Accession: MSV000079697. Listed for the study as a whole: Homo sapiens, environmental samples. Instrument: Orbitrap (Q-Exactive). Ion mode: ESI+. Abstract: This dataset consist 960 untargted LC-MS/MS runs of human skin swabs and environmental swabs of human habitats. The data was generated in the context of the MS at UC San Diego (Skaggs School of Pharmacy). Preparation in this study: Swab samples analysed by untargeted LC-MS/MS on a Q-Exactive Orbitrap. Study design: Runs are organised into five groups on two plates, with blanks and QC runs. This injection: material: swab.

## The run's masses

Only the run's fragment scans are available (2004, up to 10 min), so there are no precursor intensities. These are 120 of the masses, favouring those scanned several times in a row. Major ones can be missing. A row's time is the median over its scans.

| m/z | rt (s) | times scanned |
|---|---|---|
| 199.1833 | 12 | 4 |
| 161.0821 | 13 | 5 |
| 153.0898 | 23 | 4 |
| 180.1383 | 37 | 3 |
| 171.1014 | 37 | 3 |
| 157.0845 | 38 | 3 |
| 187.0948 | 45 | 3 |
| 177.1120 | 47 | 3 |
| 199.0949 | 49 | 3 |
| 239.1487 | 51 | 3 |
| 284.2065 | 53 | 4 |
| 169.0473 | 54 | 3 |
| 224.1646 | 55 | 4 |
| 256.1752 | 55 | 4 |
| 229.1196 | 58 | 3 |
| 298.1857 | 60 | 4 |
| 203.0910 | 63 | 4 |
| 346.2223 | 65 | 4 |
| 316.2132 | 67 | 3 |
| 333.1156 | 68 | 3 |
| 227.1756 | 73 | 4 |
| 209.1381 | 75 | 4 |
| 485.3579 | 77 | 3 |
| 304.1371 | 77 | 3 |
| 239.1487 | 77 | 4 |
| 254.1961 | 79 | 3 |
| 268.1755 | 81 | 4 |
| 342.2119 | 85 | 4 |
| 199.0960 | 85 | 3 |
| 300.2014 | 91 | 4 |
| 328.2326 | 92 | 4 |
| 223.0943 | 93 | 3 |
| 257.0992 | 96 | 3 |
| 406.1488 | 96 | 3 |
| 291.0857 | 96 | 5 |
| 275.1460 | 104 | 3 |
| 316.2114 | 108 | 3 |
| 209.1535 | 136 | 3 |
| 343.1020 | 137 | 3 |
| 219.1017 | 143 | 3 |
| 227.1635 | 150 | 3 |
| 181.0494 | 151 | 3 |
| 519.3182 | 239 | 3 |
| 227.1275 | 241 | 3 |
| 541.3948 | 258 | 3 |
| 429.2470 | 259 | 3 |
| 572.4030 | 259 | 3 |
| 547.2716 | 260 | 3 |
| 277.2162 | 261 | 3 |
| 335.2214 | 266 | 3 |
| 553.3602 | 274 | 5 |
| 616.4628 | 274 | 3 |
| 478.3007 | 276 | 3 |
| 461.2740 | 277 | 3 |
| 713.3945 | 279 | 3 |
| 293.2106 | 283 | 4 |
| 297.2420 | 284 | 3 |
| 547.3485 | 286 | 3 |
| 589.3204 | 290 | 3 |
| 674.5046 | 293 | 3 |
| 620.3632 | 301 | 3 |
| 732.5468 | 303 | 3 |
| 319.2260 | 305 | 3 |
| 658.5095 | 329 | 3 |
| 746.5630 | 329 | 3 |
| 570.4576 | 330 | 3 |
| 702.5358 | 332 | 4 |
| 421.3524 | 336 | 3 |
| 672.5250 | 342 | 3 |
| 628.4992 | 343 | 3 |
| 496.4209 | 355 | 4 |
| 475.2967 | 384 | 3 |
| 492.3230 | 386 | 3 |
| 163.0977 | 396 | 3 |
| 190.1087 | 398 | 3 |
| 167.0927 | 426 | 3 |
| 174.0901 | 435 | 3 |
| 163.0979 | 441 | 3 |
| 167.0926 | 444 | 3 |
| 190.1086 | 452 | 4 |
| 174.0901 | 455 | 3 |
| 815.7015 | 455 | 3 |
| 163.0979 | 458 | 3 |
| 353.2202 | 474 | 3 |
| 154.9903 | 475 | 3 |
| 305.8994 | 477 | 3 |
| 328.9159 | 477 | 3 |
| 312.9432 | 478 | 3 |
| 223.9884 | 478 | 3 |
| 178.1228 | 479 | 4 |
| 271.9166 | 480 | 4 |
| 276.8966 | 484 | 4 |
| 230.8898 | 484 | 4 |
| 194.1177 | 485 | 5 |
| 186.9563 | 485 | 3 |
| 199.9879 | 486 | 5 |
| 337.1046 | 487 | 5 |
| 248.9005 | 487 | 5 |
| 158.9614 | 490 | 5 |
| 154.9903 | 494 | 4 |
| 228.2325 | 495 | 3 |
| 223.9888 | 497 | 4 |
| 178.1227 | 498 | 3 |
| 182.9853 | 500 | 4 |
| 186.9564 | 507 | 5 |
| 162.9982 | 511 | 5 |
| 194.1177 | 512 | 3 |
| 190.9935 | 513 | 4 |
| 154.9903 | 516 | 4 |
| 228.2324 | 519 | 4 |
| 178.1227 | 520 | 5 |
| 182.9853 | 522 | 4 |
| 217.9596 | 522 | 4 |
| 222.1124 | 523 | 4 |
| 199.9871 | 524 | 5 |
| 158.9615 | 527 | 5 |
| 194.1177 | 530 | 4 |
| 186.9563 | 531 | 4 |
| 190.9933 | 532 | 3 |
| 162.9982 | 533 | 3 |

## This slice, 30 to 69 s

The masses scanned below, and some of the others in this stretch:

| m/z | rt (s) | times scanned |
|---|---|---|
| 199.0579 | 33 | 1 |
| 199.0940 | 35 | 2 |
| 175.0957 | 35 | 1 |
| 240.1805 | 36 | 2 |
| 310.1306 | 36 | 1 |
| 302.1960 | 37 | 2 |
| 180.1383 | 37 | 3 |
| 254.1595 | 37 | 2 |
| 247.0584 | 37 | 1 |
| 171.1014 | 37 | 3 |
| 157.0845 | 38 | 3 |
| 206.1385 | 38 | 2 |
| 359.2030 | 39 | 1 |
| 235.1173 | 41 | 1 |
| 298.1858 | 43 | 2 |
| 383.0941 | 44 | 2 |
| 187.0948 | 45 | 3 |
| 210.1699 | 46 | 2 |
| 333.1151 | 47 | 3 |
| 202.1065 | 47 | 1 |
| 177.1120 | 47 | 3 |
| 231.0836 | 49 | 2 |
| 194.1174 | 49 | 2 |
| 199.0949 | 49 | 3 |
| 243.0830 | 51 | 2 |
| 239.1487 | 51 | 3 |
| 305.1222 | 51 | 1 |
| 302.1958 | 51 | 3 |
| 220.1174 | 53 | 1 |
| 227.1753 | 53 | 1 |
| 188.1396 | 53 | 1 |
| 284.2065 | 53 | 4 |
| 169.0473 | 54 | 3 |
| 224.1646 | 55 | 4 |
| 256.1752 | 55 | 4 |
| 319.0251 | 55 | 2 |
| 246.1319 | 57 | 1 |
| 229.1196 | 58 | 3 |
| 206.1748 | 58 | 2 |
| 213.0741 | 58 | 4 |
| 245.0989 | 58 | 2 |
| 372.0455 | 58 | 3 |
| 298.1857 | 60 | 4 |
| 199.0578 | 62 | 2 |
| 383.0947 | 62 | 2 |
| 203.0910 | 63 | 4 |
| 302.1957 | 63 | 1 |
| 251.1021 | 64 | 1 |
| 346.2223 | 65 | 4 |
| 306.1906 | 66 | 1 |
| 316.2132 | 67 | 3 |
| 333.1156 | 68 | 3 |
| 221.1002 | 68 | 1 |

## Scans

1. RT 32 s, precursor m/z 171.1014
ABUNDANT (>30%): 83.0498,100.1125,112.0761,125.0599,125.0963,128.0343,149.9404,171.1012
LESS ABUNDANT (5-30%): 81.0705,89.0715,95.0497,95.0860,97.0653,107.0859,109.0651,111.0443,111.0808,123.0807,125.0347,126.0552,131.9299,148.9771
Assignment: Likely formula C9H14O3 ([M+H]+, ion C9H15O3+). Some main peaks are unassigned, so the spectrum may be mixed.

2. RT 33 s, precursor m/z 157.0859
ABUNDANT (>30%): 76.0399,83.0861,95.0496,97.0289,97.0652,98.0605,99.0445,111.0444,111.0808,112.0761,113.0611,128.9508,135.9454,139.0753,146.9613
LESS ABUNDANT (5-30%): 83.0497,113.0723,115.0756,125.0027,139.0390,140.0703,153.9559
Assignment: Likely formula C8H12O3 ([M+H]+, ion C8H13O3+).

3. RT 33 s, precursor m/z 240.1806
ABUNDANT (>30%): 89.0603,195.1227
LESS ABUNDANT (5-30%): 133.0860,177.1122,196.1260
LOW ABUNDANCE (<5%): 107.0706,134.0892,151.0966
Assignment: [M+NH4]+ of C10H22O5, probably 3,6,9,12-Tetraoxatetradecan-1-ol, CCOCCOCCOCCOCCO. Class: Organooxygen compounds.
Ranked candidates for C10H22O5 [M+NH4]+: 3,6,9,12-Tetraoxatetradecan-1-ol, CCOCCOCCOCCOCCO, p=0.73; something else, p=0.27
Fragment ions: 89.0603 C4H9O2+; 107.0706 C4H11O3+ (*OCCOCCO); 151.0966 C6H15O4+ (*OCCOCCOCCO); 195.1227 C8H19O5+

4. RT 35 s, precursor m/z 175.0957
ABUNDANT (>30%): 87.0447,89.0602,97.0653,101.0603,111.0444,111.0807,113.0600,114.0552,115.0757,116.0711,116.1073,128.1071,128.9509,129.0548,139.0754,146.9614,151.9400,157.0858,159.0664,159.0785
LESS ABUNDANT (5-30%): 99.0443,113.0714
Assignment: Likely formula C8H14O4 ([M+H]+, ion C8H15O4+).
Fragment ions: 87.0447 C4H7O2+; 89.0602 C4H9O2+; 97.0653 C6H9O+; 99.0443 C5H7O2+; 101.0603 C5H9O2+; 111.0444 C6H7O2+; 111.0807 C7H11O+; 113.0600 C6H9O2+; 115.0757 C6H11O2+; 129.0548 C6H9O3+; 139.0754 C8H11O2+; 157.0858 C8H13O3+

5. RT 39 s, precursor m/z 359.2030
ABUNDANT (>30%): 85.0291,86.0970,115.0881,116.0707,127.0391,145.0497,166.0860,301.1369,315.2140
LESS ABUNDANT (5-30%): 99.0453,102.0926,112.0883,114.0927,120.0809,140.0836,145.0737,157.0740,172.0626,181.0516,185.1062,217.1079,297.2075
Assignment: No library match. Formula: undetermined. Neutral losses: CO2 to 315.2140. Low-mass fragments fit 120.0809 C8H10N+, 116.0707 C5H10NO2+, 86.0970 C5H12N+, 85.0291 C4H5O2+.

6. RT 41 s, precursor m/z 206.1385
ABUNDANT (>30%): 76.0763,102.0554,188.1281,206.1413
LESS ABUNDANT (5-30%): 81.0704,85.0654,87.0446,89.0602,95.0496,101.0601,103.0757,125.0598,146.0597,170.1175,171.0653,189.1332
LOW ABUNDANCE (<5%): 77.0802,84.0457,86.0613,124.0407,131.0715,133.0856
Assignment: [M+H]+ of C9H19NO4. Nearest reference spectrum Dexpanthenol, CC(C)(CO)C(O)C(=O)NCCCO; the fit is partial, so an isomer is as likely. Belongs to Lipids and lipid-like molecules > Fatty Acyls.
Fragment ions: 76.0763 C3H10NO+; 85.0654 C5H9O+; 95.0496 C6H7O+; 102.0554 C4H8NO2+; 103.0757 C5H11O2+; 170.1175 C9H16NO2+; 188.1281 C9H18NO3+; 206.1413 C9H20NO4+ precursor

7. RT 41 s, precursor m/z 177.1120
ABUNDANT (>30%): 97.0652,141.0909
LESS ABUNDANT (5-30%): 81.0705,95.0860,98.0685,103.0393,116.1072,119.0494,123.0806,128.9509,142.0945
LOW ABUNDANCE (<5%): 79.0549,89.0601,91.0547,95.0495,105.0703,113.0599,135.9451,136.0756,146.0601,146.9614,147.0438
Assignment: Likely formula C8H16O4 ([M+H]+, ion C8H17O4+).
Ranked candidates for C8H16O4 [M+H]+: CC(O)C1(O)CCC(O)OC1C (in silico), p=0.18; 2,3-Dihydropyrenophorolic acid, CC(O)CCC(O)CCC(=O)O, p=0.04; something else, p=0.78
Fragment ions: 81.0705 C6H9+; 95.0860 C7H11+; 97.0652 C6H9O+; 103.0393 C4H7O3+; 123.0806 C8H11O+; 141.0909 C8H13O2+

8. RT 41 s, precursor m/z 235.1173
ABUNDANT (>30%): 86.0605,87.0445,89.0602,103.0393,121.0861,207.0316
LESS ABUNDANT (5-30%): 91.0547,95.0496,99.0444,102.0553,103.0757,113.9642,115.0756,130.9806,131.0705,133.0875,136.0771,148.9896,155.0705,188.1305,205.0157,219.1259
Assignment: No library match. Formula: undetermined. Neutral losses: C5H8O4 to 103.0757, C6H10O4 to 89.0602. Low-mass fragments fit 131.0705 C6H11O3+, 121.0861 C5H13O3+, 115.0756 C6H11O2+, 103.0757 C5H11O2+, 103.0393 C4H7O3+, 102.0553 C4H8NO2+, 99.0444 C5H7O2+, 95.0496 C6H7O+, 91.0547 C7H7+, 89.0602 C4H9O2+, 87.0445 C4H7O2+, 86.0605 C4H8NO+.

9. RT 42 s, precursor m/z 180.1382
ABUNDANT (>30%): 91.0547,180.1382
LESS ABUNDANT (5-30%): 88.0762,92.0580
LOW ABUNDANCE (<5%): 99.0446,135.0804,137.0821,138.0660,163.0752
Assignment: The ion is C11H18NO+. Class: Benzene and substituted derivatives.
Fragment ions: 88.0762 C4H10NO+; 91.0547 C7H7+; 135.0804 C9H11O+; 180.1382 C11H18NO+ precursor

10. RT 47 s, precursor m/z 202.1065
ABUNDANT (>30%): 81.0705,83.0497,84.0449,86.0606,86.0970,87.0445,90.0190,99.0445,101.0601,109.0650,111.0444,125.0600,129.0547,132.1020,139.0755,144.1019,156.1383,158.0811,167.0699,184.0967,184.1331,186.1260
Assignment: The ion is C9H16NO4+.
Fragment ions: 81.0705 C6H9+; 83.0497 C5H7O+; 87.0445 C4H7O2+; 99.0445 C5H7O2+; 101.0601 C5H9O2+; 109.0650 C7H9O+; 111.0444 C6H7O2+; 125.0600 C7H9O2+; 129.0547 C6H9O3+; 139.0755 C8H11O2+; 158.0811 C7H12NO3+; 167.0699 C9H11O3+; 184.0967 C9H14NO3+

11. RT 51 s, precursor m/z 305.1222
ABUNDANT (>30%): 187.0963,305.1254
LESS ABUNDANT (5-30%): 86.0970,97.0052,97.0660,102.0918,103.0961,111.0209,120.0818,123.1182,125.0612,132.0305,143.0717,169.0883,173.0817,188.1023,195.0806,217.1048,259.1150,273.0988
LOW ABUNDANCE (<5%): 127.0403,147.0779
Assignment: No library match. Formula: undetermined. Low-mass fragments fit 120.0818 C8H10N+, 102.0918 C5H12NO+, 86.0970 C5H12N+.

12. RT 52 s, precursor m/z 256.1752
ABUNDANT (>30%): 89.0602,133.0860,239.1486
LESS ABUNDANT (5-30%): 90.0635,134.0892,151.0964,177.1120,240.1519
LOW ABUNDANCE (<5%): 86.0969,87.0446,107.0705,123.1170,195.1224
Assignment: C10H22O6, seen as [M+NH4]+; assigned to pentaethylene glycol, OCCOCCOCCOCCOCCO. Class: Organooxygen compounds.
Ranked candidates for C10H22O6 [M+NH4]+: pentaethylene glycol, OCCOCCOCCOCCOCCO, p=0.90; something else, p=0.10
Fragment ions: 89.0602 C4H9O2+ (*CCOCCO); 123.1170 C9H15+; 151.0964 C6H15O4+ (*OCCOCCOCCO); 195.1224 C8H19O5+ (*OCCOCCOCCOCCO); 239.1486 C10H23O6+

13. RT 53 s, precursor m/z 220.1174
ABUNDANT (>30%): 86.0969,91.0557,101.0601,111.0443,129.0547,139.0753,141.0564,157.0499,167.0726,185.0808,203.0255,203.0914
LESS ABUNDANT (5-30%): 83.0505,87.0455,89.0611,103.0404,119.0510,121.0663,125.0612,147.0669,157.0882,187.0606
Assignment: The ion is C9H18NO5+.
Fragment ions: 101.0601 C5H9O2+; 111.0443 C6H7O2+; 129.0547 C6H9O3+; 139.0753 C8H11O2+; 157.0499 C7H9O4+; 185.0808 C9H13O4+; 203.0914 C9H15O5+

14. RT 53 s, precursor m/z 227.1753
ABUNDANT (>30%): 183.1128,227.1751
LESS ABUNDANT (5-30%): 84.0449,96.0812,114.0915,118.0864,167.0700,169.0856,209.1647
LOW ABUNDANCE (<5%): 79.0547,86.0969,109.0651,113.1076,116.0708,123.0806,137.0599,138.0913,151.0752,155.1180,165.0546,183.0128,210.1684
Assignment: The ion is C12H23N2O2+.
Fragment ions: 79.0547 C6H7+; 84.0449 C4H6NO+; 86.0969 C5H12N+; 96.0812 C6H10N+; 109.0651 C7H9O+; 113.1076 C6H13N2+; 114.0915 C6H12NO+; 116.0708 C5H10NO2+; 118.0864 C5H12NO2+; 123.0806 C8H11O+; 138.0913 C8H12NO+; 155.1180 C8H15N2O+; 183.1128 C9H15N2O2+; 209.1647 C12H21N2O+; 227.1751 C12H23N2O2+ precursor

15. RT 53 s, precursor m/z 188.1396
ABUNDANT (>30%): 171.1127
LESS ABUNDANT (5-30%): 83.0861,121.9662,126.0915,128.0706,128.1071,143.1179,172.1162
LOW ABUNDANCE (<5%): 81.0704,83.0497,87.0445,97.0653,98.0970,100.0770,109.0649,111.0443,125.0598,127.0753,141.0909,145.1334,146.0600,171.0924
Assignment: The ion is C8H18N3O2+.
Fragment ions: 81.0704 C6H9+; 83.0861 C6H11+; 126.0915 C7H12NO+; 128.0706 C6H10NO2+; 128.1071 C7H14NO+; 143.1179 C7H15N2O+; 171.1127 C8H15N2O2+

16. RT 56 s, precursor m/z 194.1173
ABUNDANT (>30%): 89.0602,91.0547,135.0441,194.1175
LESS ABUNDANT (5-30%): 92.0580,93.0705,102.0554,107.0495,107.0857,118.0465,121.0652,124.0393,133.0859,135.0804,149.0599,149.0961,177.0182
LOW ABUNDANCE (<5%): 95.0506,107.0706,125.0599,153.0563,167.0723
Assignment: The ion is C11H16NO2+.
Fragment ions: 91.0547 C7H7+; 93.0705 C7H9+; 102.0554 C4H8NO2+; 107.0495 C7H7O+; 107.0857 C8H11+; 121.0652 C8H9O+; 124.0393 C6H6NO2+; 125.0599 C7H9O2+; 135.0441 C8H7O2+; 135.0804 C9H11O+; 149.0599 C9H9O2+; 149.0961 C10H13O+; 194.1175 C11H16NO2+ precursor

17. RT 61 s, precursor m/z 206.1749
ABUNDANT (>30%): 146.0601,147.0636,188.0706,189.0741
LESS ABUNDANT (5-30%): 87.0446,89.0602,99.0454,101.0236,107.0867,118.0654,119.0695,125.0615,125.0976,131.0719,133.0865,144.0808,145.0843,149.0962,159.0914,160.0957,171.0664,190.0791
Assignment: Tentative composition C10H24NO3+. Some main peaks are unassigned, so the spectrum may be mixed.

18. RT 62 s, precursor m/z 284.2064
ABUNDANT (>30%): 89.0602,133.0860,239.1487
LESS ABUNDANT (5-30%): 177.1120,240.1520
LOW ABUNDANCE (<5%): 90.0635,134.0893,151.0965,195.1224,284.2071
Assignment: Tentatively 3,6,9,12,15-Pentaoxaheptadecan-1-ol, CCOCCOCCOCCOCCOCCO (C12H26O6, [M+NH4]+). Class: Organooxygen compounds.
Ranked candidates for C12H26O6 [M+NH4]+: 3,6,9,12,15-Pentaoxaheptadecan-1-ol, CCOCCOCCOCCOCCOCCO, p=0.55; something else, p=0.45
Fragment ions: 89.0602 C4H9O2+; 151.0965 C6H15O4+; 239.1487 C10H23O6+; 284.2071 C12H30NO6+ precursor

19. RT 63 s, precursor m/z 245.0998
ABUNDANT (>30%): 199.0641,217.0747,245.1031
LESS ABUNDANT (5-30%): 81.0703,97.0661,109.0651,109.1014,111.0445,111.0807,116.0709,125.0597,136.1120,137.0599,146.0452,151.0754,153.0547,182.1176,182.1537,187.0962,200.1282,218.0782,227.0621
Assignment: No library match. Formula: undetermined. Low-mass fragments fit 116.0709 C5H10NO2+, 109.0651 C7H9O+, 81.0703 C6H9+.

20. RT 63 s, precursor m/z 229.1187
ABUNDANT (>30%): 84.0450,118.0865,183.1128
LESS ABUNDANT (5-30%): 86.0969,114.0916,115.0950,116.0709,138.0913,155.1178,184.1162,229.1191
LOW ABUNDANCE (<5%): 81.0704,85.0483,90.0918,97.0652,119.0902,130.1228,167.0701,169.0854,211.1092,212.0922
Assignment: [M+H]+ of C10H16N2O4. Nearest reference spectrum Pyroglutamylvaline, CC(C)C(NC(=O)C1CCC(=O)N1)C(=O)O; the fit is partial, so an isomer is as likely. Class: Organic acids and derivatives / Carboxylic acids and derivatives.
Fragment ions: 84.0450 C4H6NO+; 86.0969 C5H12N+; 116.0709 C5H10NO2+; 118.0865 C5H12NO2+; 138.0913 C8H12NO+; 155.1178 C8H15N2O+; 183.1128 C9H15N2O2+; 229.1191 C10H17N2O4+ precursor

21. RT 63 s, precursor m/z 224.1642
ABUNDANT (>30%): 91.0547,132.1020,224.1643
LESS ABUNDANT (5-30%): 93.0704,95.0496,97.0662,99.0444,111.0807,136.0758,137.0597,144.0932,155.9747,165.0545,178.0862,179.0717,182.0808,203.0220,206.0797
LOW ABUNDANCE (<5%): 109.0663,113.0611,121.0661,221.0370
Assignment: The ion is C13H22NO2+.
Fragment ions: 91.0547 C7H7+; 93.0704 C7H9+; 95.0496 C6H7O+; 99.0444 C5H7O2+; 111.0807 C7H11O+; 132.1020 C6H14NO2+; 136.0758 C8H10NO+; 137.0597 C8H9O2+; 144.0932 C11H12+•; 224.1643 C13H22NO2+ precursor

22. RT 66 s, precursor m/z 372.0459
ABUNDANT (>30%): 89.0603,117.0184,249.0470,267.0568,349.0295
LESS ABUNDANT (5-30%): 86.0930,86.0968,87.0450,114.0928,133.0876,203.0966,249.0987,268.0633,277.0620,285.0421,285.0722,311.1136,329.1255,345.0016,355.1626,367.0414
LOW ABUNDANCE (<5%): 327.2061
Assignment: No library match. Formula: undetermined. Low-mass fragments fit 89.0603 C4H9O2+, 87.0450 C4H7O2+, 86.0968 C5H12N+.

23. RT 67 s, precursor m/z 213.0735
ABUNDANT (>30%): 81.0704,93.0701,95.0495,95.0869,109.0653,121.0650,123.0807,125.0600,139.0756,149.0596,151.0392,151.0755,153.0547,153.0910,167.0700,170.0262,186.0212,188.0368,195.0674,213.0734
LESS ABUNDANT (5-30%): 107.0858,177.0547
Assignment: Tentative composition C8H14NaO5+. This ion alone may not settle the call.

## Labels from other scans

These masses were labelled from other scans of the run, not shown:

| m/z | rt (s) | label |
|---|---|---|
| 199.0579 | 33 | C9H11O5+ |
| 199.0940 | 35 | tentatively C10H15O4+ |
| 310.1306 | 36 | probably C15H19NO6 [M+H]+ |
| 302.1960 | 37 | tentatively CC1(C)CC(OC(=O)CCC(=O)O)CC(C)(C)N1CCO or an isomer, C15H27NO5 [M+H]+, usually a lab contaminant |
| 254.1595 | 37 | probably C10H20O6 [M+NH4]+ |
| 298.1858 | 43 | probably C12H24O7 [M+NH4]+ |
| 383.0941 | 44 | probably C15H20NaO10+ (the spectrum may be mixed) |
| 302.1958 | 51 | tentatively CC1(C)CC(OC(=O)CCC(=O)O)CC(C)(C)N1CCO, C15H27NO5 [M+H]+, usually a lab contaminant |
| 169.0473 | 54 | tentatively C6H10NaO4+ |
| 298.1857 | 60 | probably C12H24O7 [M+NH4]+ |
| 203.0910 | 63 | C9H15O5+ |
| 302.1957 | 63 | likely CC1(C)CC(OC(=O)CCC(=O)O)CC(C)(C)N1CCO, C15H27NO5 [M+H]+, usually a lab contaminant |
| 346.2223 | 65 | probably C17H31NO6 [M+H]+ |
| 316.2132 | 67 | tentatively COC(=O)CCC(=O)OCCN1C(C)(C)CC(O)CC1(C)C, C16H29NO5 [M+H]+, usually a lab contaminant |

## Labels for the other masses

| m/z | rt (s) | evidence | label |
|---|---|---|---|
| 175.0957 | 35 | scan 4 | probably C8H14O4 [M+H]+ |
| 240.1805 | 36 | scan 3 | likely 3,6,9,12-Tetraoxatetradecan-1-ol, C10H22O5 [M+NH4]+, usually a lab contaminant |
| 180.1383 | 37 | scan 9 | C11H18NO+ |
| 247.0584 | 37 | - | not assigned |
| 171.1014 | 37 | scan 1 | probably C9H14O3 [M+H]+ (the spectrum may be mixed) |
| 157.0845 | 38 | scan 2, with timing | probably [M+H-H2O]+ of the molecule that gives 175.0957 (C8H14O4) |
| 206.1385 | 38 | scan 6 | tentatively Dexpanthenol or an isomer, C9H19NO4 [M+H]+ |
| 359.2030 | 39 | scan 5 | not assigned |
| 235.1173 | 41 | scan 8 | not assigned |
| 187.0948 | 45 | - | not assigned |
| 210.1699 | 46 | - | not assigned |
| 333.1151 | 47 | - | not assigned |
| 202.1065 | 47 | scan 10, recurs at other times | C9H16NO4+ (perhaps background, or a peak's tail) |
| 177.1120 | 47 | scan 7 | probably C8H16O4 [M+H]+ |
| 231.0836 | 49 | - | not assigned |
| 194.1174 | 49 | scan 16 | C11H16NO2+ |
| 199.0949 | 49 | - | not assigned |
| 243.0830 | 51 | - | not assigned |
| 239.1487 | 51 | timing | probably [M+H]+ of the molecule that gives 256.1752 (pentaethylene glycol), usually a lab contaminant |
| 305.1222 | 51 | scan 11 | not assigned |
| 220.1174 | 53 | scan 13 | C9H18NO5+ |
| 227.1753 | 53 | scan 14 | C12H23N2O2+ |
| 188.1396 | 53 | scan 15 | C8H18N3O2+ |
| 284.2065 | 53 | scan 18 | tentatively 3,6,9,12,15-Pentaoxaheptadecan-1-ol, C12H26O6 [M+NH4]+, usually a lab contaminant |
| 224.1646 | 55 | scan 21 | C13H22NO2+ |
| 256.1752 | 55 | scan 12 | pentaethylene glycol, C10H22O6 [M+NH4]+, usually a lab contaminant |
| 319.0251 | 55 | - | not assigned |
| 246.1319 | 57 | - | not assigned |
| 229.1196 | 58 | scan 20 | tentatively Pyroglutamylvaline or an isomer, C10H16N2O4 [M+H]+ |
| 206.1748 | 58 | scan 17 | tentatively C10H24NO3+ (the spectrum may be mixed) |
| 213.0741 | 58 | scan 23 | tentatively C8H14NaO5+ |
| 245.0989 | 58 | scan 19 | not assigned |
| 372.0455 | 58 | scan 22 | not assigned |
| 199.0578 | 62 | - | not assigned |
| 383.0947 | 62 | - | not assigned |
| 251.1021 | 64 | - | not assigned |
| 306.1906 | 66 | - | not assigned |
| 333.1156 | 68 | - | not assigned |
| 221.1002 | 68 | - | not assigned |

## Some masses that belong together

- At 35 s, 2 masses probably come from one molecule, C8H14O4: 175.0957 [M+H]+ and 157.0845 [M+H-H2O]+.
- At 55 s, 2 masses probably come from one molecule, pentaethylene glycol (C10H22O6), usually a lab contaminant: 256.1752 [M+NH4]+ and 239.1487 [M+H]+.